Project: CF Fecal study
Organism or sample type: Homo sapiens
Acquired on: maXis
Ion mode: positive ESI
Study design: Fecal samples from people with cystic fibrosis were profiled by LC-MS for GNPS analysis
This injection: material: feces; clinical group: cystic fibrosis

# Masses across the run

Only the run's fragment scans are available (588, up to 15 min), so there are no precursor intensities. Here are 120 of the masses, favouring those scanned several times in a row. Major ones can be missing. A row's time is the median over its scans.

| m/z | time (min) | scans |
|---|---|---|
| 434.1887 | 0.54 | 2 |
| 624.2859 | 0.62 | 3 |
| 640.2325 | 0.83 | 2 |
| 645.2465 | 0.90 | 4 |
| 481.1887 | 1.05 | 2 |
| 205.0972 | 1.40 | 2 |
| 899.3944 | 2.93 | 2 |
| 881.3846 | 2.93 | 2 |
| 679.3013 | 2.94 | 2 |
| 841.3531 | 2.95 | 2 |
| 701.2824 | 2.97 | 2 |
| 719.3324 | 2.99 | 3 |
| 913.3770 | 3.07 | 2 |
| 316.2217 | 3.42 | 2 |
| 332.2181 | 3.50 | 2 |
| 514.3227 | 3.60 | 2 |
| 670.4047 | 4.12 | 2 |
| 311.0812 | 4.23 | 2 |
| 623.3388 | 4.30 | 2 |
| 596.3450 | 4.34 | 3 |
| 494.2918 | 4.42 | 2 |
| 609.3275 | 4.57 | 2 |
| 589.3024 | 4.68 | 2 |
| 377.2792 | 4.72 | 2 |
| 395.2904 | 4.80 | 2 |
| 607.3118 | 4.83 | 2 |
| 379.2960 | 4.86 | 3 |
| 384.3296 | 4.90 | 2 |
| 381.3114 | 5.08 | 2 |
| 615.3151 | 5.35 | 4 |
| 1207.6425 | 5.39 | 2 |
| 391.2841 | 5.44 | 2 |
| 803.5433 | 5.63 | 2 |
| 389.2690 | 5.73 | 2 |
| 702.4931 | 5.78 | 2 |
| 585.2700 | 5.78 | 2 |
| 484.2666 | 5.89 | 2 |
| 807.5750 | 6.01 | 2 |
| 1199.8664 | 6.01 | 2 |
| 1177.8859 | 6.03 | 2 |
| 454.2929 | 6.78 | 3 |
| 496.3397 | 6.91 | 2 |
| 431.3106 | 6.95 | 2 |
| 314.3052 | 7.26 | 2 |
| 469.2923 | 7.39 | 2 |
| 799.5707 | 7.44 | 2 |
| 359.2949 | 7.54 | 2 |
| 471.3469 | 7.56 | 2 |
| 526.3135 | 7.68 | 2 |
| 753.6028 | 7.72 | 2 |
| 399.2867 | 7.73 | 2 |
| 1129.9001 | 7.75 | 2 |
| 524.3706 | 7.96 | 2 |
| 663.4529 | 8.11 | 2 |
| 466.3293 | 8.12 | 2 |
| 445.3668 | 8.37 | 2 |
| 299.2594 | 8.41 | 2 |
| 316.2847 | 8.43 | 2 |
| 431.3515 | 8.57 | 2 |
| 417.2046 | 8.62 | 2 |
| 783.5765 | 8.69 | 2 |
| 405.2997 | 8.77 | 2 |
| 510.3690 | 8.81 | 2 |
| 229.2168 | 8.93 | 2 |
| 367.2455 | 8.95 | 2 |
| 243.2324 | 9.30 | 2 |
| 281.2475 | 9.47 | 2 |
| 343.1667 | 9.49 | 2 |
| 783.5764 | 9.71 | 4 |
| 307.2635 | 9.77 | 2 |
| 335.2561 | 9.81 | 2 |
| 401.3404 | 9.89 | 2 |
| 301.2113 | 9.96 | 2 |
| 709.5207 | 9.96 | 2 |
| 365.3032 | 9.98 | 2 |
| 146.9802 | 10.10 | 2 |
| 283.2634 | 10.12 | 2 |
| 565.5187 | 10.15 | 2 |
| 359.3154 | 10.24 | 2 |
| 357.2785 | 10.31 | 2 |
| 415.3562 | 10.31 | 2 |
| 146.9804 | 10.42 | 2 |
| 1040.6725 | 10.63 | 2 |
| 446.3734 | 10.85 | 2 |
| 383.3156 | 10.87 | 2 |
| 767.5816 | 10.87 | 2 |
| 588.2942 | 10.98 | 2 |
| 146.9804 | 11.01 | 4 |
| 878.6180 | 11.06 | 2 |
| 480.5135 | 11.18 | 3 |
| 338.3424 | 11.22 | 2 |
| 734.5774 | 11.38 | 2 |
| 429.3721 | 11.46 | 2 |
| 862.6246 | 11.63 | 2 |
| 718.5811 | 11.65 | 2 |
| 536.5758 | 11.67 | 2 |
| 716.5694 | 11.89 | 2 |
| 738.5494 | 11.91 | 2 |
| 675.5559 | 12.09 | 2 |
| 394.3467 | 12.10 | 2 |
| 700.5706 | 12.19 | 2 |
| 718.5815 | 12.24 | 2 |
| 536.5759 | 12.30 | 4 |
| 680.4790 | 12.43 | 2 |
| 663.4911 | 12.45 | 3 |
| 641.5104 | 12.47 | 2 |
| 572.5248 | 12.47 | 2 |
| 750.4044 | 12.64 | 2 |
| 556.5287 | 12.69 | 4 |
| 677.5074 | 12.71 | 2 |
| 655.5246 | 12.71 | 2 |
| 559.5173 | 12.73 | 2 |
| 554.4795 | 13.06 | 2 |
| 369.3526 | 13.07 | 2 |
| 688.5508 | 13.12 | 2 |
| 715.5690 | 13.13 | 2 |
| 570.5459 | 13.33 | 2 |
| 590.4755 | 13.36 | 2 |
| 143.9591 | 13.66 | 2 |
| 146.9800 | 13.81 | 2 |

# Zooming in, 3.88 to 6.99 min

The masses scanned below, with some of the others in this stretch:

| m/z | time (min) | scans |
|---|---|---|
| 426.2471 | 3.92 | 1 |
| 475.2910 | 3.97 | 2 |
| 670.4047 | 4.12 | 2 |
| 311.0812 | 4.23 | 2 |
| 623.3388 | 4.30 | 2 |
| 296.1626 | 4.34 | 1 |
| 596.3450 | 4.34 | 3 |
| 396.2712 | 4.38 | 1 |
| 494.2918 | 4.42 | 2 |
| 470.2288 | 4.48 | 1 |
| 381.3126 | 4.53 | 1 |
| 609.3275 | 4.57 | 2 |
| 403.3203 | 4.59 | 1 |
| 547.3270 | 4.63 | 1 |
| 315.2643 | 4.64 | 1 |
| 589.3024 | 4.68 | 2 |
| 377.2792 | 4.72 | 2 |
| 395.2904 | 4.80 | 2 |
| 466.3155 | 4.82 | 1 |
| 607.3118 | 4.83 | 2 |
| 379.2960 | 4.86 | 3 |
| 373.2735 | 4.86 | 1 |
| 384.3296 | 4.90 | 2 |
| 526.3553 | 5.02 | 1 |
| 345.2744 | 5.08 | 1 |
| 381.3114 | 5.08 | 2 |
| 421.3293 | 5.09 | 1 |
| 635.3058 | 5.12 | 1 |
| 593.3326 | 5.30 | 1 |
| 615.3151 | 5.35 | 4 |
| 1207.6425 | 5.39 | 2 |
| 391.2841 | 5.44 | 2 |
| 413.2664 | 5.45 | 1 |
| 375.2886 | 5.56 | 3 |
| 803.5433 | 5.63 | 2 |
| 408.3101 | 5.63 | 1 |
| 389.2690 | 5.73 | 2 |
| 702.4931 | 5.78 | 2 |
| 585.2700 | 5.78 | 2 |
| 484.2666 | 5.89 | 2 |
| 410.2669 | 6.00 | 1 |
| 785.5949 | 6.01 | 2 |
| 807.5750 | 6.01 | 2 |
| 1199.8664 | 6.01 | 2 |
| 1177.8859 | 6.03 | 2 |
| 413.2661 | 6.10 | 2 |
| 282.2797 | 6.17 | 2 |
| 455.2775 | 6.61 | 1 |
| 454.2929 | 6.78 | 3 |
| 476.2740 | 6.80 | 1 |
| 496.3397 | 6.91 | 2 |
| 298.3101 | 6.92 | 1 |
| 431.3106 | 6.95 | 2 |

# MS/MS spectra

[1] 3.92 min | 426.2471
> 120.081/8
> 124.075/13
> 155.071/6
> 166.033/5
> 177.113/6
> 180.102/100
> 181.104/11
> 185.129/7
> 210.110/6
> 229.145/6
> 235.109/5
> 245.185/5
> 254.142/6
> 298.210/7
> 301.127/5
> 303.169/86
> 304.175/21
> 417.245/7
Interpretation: Low-mass fragments fit 155.071 C8H11O3+, 120.081 C8H10N+.

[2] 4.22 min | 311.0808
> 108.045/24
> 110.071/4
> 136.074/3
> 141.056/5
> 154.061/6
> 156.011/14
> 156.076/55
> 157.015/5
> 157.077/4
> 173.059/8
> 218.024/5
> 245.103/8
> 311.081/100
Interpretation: Likely Sulfadimethoxine, COc1cc(NS(=O)(=O)c2ccc(N)cc2)nc(OC)n1 (C12H14N4O4S, [M+H]+).
Candidates for C12H14N4O4S [M+H]+, with the chance of each:
- Sulfadimethoxine, COc1cc(NS(=O)(=O)c2ccc(N)cc2)nc(OC)n1, p=0.76
- sulphamoprine, COc1cc(OC)nc(NS(=O)(=O)c2ccc(N)cc2)n1, p=0.09
- Sulfadoxine, COc1ncnc(NS(=O)(=O)c2ccc(N)cc2)c1OC, p=0.05
- other, p=0.10
Fragment ions:
- 311.081 precursor
- 245.103 C12H13N4O2+ (H2O2S lost)
- 156.076 C6H10N3O2+ (piece *Nc1cc(OC)nc(OC)n1)
- 156.011 C6H6NO2S+ (piece *S(=O)(=O)c1ccc(N)cc1)
- 154.061 C6H8N3O2+ (piece *Nc1cc(OC)nc(OC)n1)
- 110.071 C5H8N3+
- 108.045 C6H6NO+

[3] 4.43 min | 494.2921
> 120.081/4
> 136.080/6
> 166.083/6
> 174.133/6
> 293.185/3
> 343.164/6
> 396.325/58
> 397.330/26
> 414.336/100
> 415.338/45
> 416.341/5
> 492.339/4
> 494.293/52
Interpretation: C27H44NO5S+; most likely C27H43NO5S as [M+H]+. No structure assigned.
Fragment ions:
- 494.293 precursor
- 414.336 C27H44NO2+ (SO3 lost)
- 396.325 C27H42NO+ (H2O4S lost)
- 136.080 C5H14NOS+

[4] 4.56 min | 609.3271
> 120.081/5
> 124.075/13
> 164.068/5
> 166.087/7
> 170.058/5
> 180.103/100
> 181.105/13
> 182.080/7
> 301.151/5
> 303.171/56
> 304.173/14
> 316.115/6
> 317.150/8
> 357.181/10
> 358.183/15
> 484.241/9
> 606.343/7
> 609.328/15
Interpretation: C33H45N4O7+; most likely C33H44N4O7 as [M+H]+. No structure assigned. Likely class: Tetrapyrroles and derivatives.
Fragment ions:
- 609.328 precursor
- 484.241 C26H34N3O6+
- 358.183 C15H26N4O6+•
- 357.181 C20H25N2O4+
- 317.150 C17H21N2O4+
- 316.115 C12H18N3O7+
- 303.171 C17H23N2O3+
- 301.151 C12H21N4O5+
- 180.103 C10H14NO2+
- 166.087 C9H12NO2+
- 124.075 C5H8N4+•
- 120.081 C8H10N+

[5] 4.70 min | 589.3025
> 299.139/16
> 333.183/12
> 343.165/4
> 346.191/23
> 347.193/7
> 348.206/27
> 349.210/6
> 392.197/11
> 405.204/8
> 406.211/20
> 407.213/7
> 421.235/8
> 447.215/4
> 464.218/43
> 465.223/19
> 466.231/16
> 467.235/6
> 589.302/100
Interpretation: C33H41N4O6+; most likely C33H40N4O6 as [M+H]+. No structure assigned.
Candidates for C33H40N4O6 [M+H]+, with the chance of each:
- CC=C1C(=CC2=NC(=Cc3[nH]c(CC4NC(=O)C(CC)=C4C)c(C)c3CCC(=O)O)C(CCC(=O)O)=C2C)NC(=O)C1C (in silico), p=0.13
- other, p=0.87
Fragment ions:
- 589.302 precursor
- 466.231 C26H32N3O5+
- 464.218 C26H30N3O5+
- 447.215 C28H31O5+
- 406.211 C24H28N3O3+
- 392.197 C23H26N3O3+
- 348.206 C22H26N3O+
- 346.191 C22H24N3O+
- 343.165 C19H23N2O4+
- 299.139 C17H19N2O3+

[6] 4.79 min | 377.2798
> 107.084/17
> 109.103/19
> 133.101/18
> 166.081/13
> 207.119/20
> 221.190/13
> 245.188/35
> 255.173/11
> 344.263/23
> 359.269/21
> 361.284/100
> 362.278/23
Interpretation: Ion formula probably C22H37N2O3+.

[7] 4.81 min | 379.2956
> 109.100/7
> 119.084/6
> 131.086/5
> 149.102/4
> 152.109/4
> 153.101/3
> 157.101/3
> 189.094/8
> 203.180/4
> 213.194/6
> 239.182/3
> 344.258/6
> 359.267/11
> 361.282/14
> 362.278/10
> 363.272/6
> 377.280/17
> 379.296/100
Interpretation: Ion formula probably C22H39N2O3+.

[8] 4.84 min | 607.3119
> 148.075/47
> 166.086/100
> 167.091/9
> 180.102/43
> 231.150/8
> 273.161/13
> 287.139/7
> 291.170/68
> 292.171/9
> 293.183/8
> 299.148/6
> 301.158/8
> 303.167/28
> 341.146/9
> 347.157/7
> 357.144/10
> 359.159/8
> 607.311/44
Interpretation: Ion formula probably C33H43N4O7+.
Fragment ions:
- 607.311 precursor
- 359.159 C19H23N2O5+
- 357.144 C19H21N2O5+
- 347.157 C13H23N4O7+
- 341.146 C14H21N4O6+
- 301.158 C22H21O+
- 291.170 C16H23N2O3+
- 287.139 C16H19N2O3+
- 273.161 C16H21N2O2+
- 231.150 C14H19N2O+
- 180.102 C10H14NO2+
- 166.086 C9H12NO2+
- 148.075 C9H10NO+

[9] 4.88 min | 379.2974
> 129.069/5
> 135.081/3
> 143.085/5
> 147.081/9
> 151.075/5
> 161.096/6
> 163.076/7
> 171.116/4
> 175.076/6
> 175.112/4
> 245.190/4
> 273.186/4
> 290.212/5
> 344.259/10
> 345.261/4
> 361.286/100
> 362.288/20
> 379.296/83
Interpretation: C22H39N2O3+; most likely C22H38N2O3 as [M+H]+. No structure assigned.
Fragment ions:
- 379.296 precursor
- 361.286 C22H37N2O2+ (H2O lost)
- 344.259 C22H34NO2+ (H2O + NH3 lost)
- 290.212 C18H28NO2+ (C4H11NO lost)
- 245.190 C17H25O+
- 175.112 C12H15O+
- 175.076 C11H11O2+
- 163.076 C10H11O2+
- 161.096 C11H13O+
- 151.075 C9H11O2+
- 147.081 C10H11O+
- 143.085 C11H11+
- 129.069 C10H9+

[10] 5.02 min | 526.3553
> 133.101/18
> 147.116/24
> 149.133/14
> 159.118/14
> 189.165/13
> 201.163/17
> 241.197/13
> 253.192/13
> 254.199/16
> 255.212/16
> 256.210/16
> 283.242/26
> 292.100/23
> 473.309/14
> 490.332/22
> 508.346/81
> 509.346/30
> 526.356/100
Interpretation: Ion formula C29H52NO5S+; adduct and structure open.
Fragment ions:
- 526.356 precursor
- 508.346 C29H50NO4S+ (H2O lost)
- 490.332 C29H48NO3S+ (2 H2O lost)
- 473.309 C29H45O3S+ (2 H2O + NH3 lost)
- 283.242 C21H31+
- 256.210 C15H30NS+
- 241.197 C15H29S+
- 201.163 C15H21+
- 149.133 C11H17+
- 133.101 C10H13+

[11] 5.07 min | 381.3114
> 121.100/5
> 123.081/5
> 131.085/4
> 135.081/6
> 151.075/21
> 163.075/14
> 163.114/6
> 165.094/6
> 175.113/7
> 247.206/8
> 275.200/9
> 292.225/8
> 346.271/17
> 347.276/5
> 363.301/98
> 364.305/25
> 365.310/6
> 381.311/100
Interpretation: Ion formula probably C22H41N2O3+. This scan alone may not settle the call.
Fragment ions:
- 381.311 precursor
- 363.301 C22H39N2O2+ (H2O lost)
- 247.206 C17H27O+
- 175.113 C12H15O+
- 163.075 C10H11O2+
- 151.075 C9H11O2+
- 135.081 C9H11O+
- 131.085 C10H11+

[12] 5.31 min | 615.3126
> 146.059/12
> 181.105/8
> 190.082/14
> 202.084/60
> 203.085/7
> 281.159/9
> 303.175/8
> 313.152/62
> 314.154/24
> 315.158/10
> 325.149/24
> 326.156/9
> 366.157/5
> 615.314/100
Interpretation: [M+Na]+ of C33H44N4O6; best candidate, uncertain: Urobilinogen, CCC1=C(C)C(Cc2[nH]c(Cc3[nH]c(CC4NC(=O)C(C)=C4CC)c(C)c3CCC(=O)O)c(CCC(=O)O)c2C)NC1=O.
Candidates for C33H44N4O6 [M+Na]+, with the chance of each:
- Urobilinogen, CCC1=C(C)C(Cc2[nH]c(Cc3[nH]c(CC4NC(=O)C(C)=C4CC)c(C)c3CCC(=O)O)c(CCC(=O)O)c2C)NC1=O, p=0.54
- CCC1=C(C)C(Cc2[nH]c(Cc3[nH]c(CC4NC(=O)C(CC)=C4C)c(C)c3CCC(=O)O)c(CCC(=O)O)c2C)NC1=O, p=0.16
- other, p=0.30
Fragment ions:
- 615.314 precursor
- 366.157 C22H21N3NaO+
- 303.175 C22H23O+
- 202.084 C10H13NNaO2+
- 190.082 C6H12N3O4+
- 146.059 C7H6N4+•

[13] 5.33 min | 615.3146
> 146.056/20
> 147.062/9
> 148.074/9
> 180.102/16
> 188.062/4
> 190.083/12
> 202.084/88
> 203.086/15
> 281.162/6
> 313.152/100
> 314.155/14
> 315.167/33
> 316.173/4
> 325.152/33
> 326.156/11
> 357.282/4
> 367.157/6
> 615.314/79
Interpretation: [M+Na]+ of C33H44N4O6; best candidate, uncertain: Urobilinogen, CCC1=C(C)C(Cc2[nH]c(Cc3[nH]c(CC4NC(=O)C(C)=C4CC)c(C)c3CCC(=O)O)c(CCC(=O)O)c2C)NC1=O.
Candidates for C33H44N4O6 [M+Na]+, with the chance of each:
- Urobilinogen, CCC1=C(C)C(Cc2[nH]c(Cc3[nH]c(CC4NC(=O)C(C)=C4CC)c(C)c3CCC(=O)O)c(CCC(=O)O)c2C)NC1=O, p=0.56
- CCC1=C(C)C(Cc2[nH]c(Cc3[nH]c(CC4NC(=O)C(CC)=C4C)c(C)c3CCC(=O)O)c(CCC(=O)O)c2C)NC1=O, p=0.16
- other, p=0.28
Fragment ions:
- 615.314 precursor
- 367.157 C14H24N4NaO6+
- 281.162 C16H22N2NaO+
- 202.084 C10H13NNaO2+
- 180.102 C10H14NO2+
- 146.056 C4H8N3O3+

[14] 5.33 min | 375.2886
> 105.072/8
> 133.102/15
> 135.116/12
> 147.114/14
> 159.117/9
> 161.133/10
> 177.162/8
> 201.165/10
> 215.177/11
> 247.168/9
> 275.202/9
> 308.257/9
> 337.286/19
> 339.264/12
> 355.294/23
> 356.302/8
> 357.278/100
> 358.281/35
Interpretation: Ion formula C24H39O3+; adduct and structure open.

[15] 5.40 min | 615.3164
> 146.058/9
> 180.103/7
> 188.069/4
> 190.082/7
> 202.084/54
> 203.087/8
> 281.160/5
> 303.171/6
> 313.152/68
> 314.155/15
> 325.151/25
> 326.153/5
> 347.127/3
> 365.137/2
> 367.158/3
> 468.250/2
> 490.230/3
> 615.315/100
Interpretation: Likely Urobilinogen, CCC1=C(C)C(Cc2[nH]c(Cc3[nH]c(CC4NC(=O)C(C)=C4CC)c(C)c3CCC(=O)O)c(CCC(=O)O)c2C)NC1=O (C33H44N4O6, [M+Na]+).
Candidates for C33H44N4O6 [M+Na]+, with the chance of each:
- Urobilinogen, CCC1=C(C)C(Cc2[nH]c(Cc3[nH]c(CC4NC(=O)C(C)=C4CC)c(C)c3CCC(=O)O)c(CCC(=O)O)c2C)NC1=O, p=0.71
- CCC1=C(C)C(Cc2[nH]c(Cc3[nH]c(CC4NC(=O)C(CC)=C4C)c(C)c3CCC(=O)O)c(CCC(=O)O)c2C)NC1=O, p=0.08
- other, p=0.21
Fragment ions:
- 615.315 precursor
- 367.158 C14H24N4NaO6+
- 202.084 C10H13NNaO2+
- 190.082 C6H12N3O4+
- 146.058 C7H9NNaO+

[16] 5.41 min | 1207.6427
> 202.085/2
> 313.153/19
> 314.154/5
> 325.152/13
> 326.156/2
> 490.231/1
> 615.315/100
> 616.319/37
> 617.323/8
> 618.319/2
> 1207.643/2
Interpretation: Comes out with scan 15, and together they fit one molecule, C33H44N4O6, as [M+Na]+ there and [2M+Na]+ here. That would make the ion C66H88N8NaO12+.

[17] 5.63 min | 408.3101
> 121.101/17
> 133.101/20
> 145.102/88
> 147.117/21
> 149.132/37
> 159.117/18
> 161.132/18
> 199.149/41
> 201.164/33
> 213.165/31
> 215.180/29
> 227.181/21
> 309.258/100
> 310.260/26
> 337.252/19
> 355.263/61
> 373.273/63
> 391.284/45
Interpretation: C24H38O4, [M+NH4]+: 12-Ketolithocholic acid or an isomer (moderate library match). CC(CCC(=O)O)C1CCC2C3CCC4CC(O)CCC4(C)C3CC(=O)C12C.
Fragment ions:
- 391.284 C24H39O4+ (NH3 lost)
- 373.273 C24H37O3+ (H2O + NH3 lost)
- 355.263 C24H35O2+ (2 H2O + NH3 lost)
- 337.252 C24H33O+
- 309.258 C23H33+
- 215.180 C16H23+
- 201.164 C15H21+
- 199.149 C15H19+
- 161.132 C12H17+
- 159.117 C12H15+
- 149.132 C11H17+
- 147.117 C11H15+
- 145.102 C11H13+
- 133.101 C10H13+
- 121.101 C9H13+

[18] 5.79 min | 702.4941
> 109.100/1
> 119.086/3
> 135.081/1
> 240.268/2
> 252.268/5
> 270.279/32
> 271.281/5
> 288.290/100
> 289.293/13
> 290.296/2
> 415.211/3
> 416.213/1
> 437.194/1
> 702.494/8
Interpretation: Candidate ion formulas, none certain: C41H68NO8+, score 0.73. If right, neutral C41H67NO8, [M+H]+. Under C41H68NO8+: fragments: 288.290 C17H38NO2+, 270.279 C17H36NO+, 252.268 C17H34N+.

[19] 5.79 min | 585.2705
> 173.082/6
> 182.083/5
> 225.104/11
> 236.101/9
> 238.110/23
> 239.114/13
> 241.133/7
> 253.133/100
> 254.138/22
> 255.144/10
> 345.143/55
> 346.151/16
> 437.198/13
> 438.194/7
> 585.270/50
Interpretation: C33H37N4O6+; most likely C33H36N4O6 as [M+H]+. No structure assigned. Likely class: Tetrapyrroles and derivatives.
Candidates for C33H36N4O6 [M+H]+, with the chance of each:
- C=CC1=C(C)C(=Cc2[nH]c(Cc3[nH]c(C=C4NC(=O)C(C)=C4CCC(=O)O)c(CCC(=O)O)c3C)c(C)c2C=C)NC1=O, p=0.14
- C=CC1=C(C)C(=O)NC1=Cc1[nH]c(Cc2[nH]c(C=C3NC(=O)C(C)=C3CCC(=O)O)c(CCC(=O)O)c2C)c(C=C)c1C, p=0.07
- C=C=c1c(C)c(O)[nH]c1=Cc1[nH]c(Cc2[nH]c(C=c3[nH]c(O)c(C)c3=CCC(=O)O)c(CCC(=O)O)c2C)c(C)c1C=C, p=0.04
- other, p=0.75
Fragment ions:
- 585.270 precursor
- 346.151 C18H22N2O5+•
- 345.143 C18H21N2O5+
- 253.133 C16H17N2O+
- 241.133 C15H17N2O+
- 239.114 C10H15N4O3+
- 238.110 C15H14N2O+•
- 236.101 C11H14N3O3+

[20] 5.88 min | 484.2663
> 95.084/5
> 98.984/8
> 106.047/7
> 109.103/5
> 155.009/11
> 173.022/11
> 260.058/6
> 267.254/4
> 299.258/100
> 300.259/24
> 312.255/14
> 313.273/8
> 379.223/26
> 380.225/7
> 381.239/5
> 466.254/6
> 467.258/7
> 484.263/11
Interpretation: Tentatively the lipid LPS 15:0 (C21H42NO9P, [M+H]+).
Fragment ions:
- 484.263 precursor
- 466.254 C21H41NO8P+ (H2O lost)
- 381.239 C18H38O6P+
- 379.223 C18H36O6P+
- 313.273 C19H37O3+
- 312.255 C18H34NO3+
- 299.258 C18H35O3+
- 173.022 C3H10O6P+
- 98.984 H4O4P+

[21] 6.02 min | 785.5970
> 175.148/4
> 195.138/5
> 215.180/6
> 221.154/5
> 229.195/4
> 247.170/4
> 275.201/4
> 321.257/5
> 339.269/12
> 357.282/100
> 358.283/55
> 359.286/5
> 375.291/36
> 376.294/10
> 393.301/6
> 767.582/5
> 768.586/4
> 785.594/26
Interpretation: Ion formula C48H81O8+; adduct and structure open.

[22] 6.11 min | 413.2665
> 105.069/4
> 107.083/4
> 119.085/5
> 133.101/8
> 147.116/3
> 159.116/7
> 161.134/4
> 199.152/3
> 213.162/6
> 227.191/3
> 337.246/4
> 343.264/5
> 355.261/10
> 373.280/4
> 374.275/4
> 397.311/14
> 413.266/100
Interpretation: C24H38NaO4+; most likely C24H38O4 as [M+Na]+. No structure assigned.

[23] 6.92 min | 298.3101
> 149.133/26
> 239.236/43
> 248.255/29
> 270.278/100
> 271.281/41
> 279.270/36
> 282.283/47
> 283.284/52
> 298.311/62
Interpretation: C19H40NO+; most likely C19H39NO as [M+H]+. No structure assigned.

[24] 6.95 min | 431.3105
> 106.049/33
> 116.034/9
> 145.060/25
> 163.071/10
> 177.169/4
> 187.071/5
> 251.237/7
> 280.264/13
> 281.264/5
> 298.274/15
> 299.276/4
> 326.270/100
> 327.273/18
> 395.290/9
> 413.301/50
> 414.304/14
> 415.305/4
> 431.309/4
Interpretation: C22H43N2O6+; most likely C22H42N2O6 as [M+H]+. No structure assigned. Likely class: Carboxylic acids and derivatives.
Candidates for C22H42N2O6 [M+H]+, with the chance of each:
- N-3-hydroxy-13-methyl-hexadecanoyl glycyl-serine, CC(C)CCCCCCCCCCCC(O)CC(=O)NCC(=O)NC(CO)C(=O)O, p=0.46
- CCCCCCCCCCCCCCC(O)CC(=O)NCC(=O)NC(CO)C(=O)O (in silico), p=0.04
- other, p=0.50
Fragment ions:
- 431.309 precursor
- 413.301 C22H41N2O5+ (H2O lost)
- 395.290 C22H39N2O4+ (2 H2O lost)
- 326.270 C19H36NO3+
- 298.274 C18H36NO2+
- 280.264 C18H34NO+
- 251.237 C17H31O+
- 187.071 C7H11N2O4+
- 163.071 C5H11N2O4+
- 145.060 C5H9N2O3+
- 116.034 C4H6NO3+
- 106.049 C3H8NO3+

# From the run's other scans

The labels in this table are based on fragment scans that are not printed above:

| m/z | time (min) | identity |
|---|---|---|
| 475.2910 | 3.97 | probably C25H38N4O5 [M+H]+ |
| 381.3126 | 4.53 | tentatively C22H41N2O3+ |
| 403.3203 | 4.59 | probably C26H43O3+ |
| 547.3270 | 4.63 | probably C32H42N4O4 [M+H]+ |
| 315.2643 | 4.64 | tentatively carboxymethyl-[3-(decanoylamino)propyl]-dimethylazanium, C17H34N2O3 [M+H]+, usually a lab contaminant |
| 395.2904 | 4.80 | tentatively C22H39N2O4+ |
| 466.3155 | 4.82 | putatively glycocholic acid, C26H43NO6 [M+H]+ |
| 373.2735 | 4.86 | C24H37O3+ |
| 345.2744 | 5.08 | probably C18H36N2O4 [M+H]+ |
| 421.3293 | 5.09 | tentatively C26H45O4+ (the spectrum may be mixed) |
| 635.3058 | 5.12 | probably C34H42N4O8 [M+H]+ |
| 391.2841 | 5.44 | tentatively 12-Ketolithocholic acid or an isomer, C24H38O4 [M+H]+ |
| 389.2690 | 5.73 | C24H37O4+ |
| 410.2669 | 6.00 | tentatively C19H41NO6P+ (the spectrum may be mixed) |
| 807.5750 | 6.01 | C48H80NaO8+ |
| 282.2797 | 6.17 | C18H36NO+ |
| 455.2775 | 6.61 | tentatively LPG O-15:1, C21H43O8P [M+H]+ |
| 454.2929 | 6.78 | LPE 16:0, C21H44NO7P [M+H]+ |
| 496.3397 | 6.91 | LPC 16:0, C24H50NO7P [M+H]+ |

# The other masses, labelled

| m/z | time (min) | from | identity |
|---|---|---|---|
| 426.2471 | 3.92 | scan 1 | not assigned |
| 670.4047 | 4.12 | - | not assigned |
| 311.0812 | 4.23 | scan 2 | likely Sulfadimethoxine, C12H14N4O4S [M+H]+, often an added standard |
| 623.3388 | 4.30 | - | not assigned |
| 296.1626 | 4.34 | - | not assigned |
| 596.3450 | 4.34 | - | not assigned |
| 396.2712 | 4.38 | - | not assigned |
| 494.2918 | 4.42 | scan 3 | probably C27H43NO5S [M+H]+ |
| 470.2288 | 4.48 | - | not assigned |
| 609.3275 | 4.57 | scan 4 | probably C33H44N4O7 [M+H]+ |
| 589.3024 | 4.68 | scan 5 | probably C33H40N4O6 [M+H]+ |
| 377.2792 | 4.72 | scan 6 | tentatively C22H37N2O3+ |
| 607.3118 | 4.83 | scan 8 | tentatively C33H43N4O7+ |
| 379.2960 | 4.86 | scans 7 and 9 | probably C22H38N2O3 [M+H]+ |
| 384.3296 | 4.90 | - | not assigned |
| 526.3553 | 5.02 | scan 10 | C29H52NO5S+ |
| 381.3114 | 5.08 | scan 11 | tentatively C22H41N2O3+ |
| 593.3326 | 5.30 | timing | probably [M+H]+ of the molecule that gives 615.3151 (likely Urobilinogen) |
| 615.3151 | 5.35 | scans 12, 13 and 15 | likely Urobilinogen, C33H44N4O6 [M+Na]+ |
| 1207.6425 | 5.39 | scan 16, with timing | probably [2M+Na]+ of the molecule that gives 615.3151 (likely Urobilinogen) |
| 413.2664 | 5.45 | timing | probably [M+Na]+ of the molecule that gives 391.2841 (tentatively 12-Ketolithocholic acid or an isomer) |
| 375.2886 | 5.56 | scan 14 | probably C24H39O3+ |
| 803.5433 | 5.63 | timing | probably [2M+Na]+ of the molecule that gives 408.3101 (tentatively 12-Ketolithocholic acid or an isomer) |
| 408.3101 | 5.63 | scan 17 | tentatively 12-Ketolithocholic acid or an isomer, C24H38O4 [M+NH4]+ |
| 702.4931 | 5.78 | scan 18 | not assigned |
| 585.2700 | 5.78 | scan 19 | probably C33H36N4O6 [M+H]+ |
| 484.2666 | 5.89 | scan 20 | tentatively LPS 15:0, C21H42NO9P [M+H]+ |
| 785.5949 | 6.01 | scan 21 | probably C48H81O8+ |
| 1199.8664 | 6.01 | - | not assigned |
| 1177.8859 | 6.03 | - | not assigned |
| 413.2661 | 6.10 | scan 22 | probably C24H38O4 [M+Na]+ |
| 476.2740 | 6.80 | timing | probably [M+Na]+ of the molecule that gives 454.2929 (LPE 16:0) |
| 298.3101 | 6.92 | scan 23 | probably C19H39NO [M+H]+ |
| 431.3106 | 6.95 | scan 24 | probably C22H42N2O6 [M+H]+ |

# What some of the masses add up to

- At 5.35 min, 3 masses probably come from one molecule, likely Urobilinogen (C33H44N4O6): 615.3151 [M+Na]+, 593.3326 [M+H]+ and 1207.6425 [2M+Na]+.
- At 5.44 min, 2 masses probably come from one molecule, tentatively 12-Ketolithocholic acid or an isomer (C24H38O4): 391.2841 [M+H]+ and 413.2664 [M+Na]+.
- At 5.63 min, 2 masses probably come from one molecule, tentatively 12-Ketolithocholic acid or an isomer (C24H38O4): 408.3101 [M+NH4]+ and 803.5433 [2M+Na]+.
- At 6.78 min, 2 masses probably come from one molecule, LPE 16:0 (C21H44NO7P): 454.2929 [M+H]+ and 476.2740 [M+Na]+.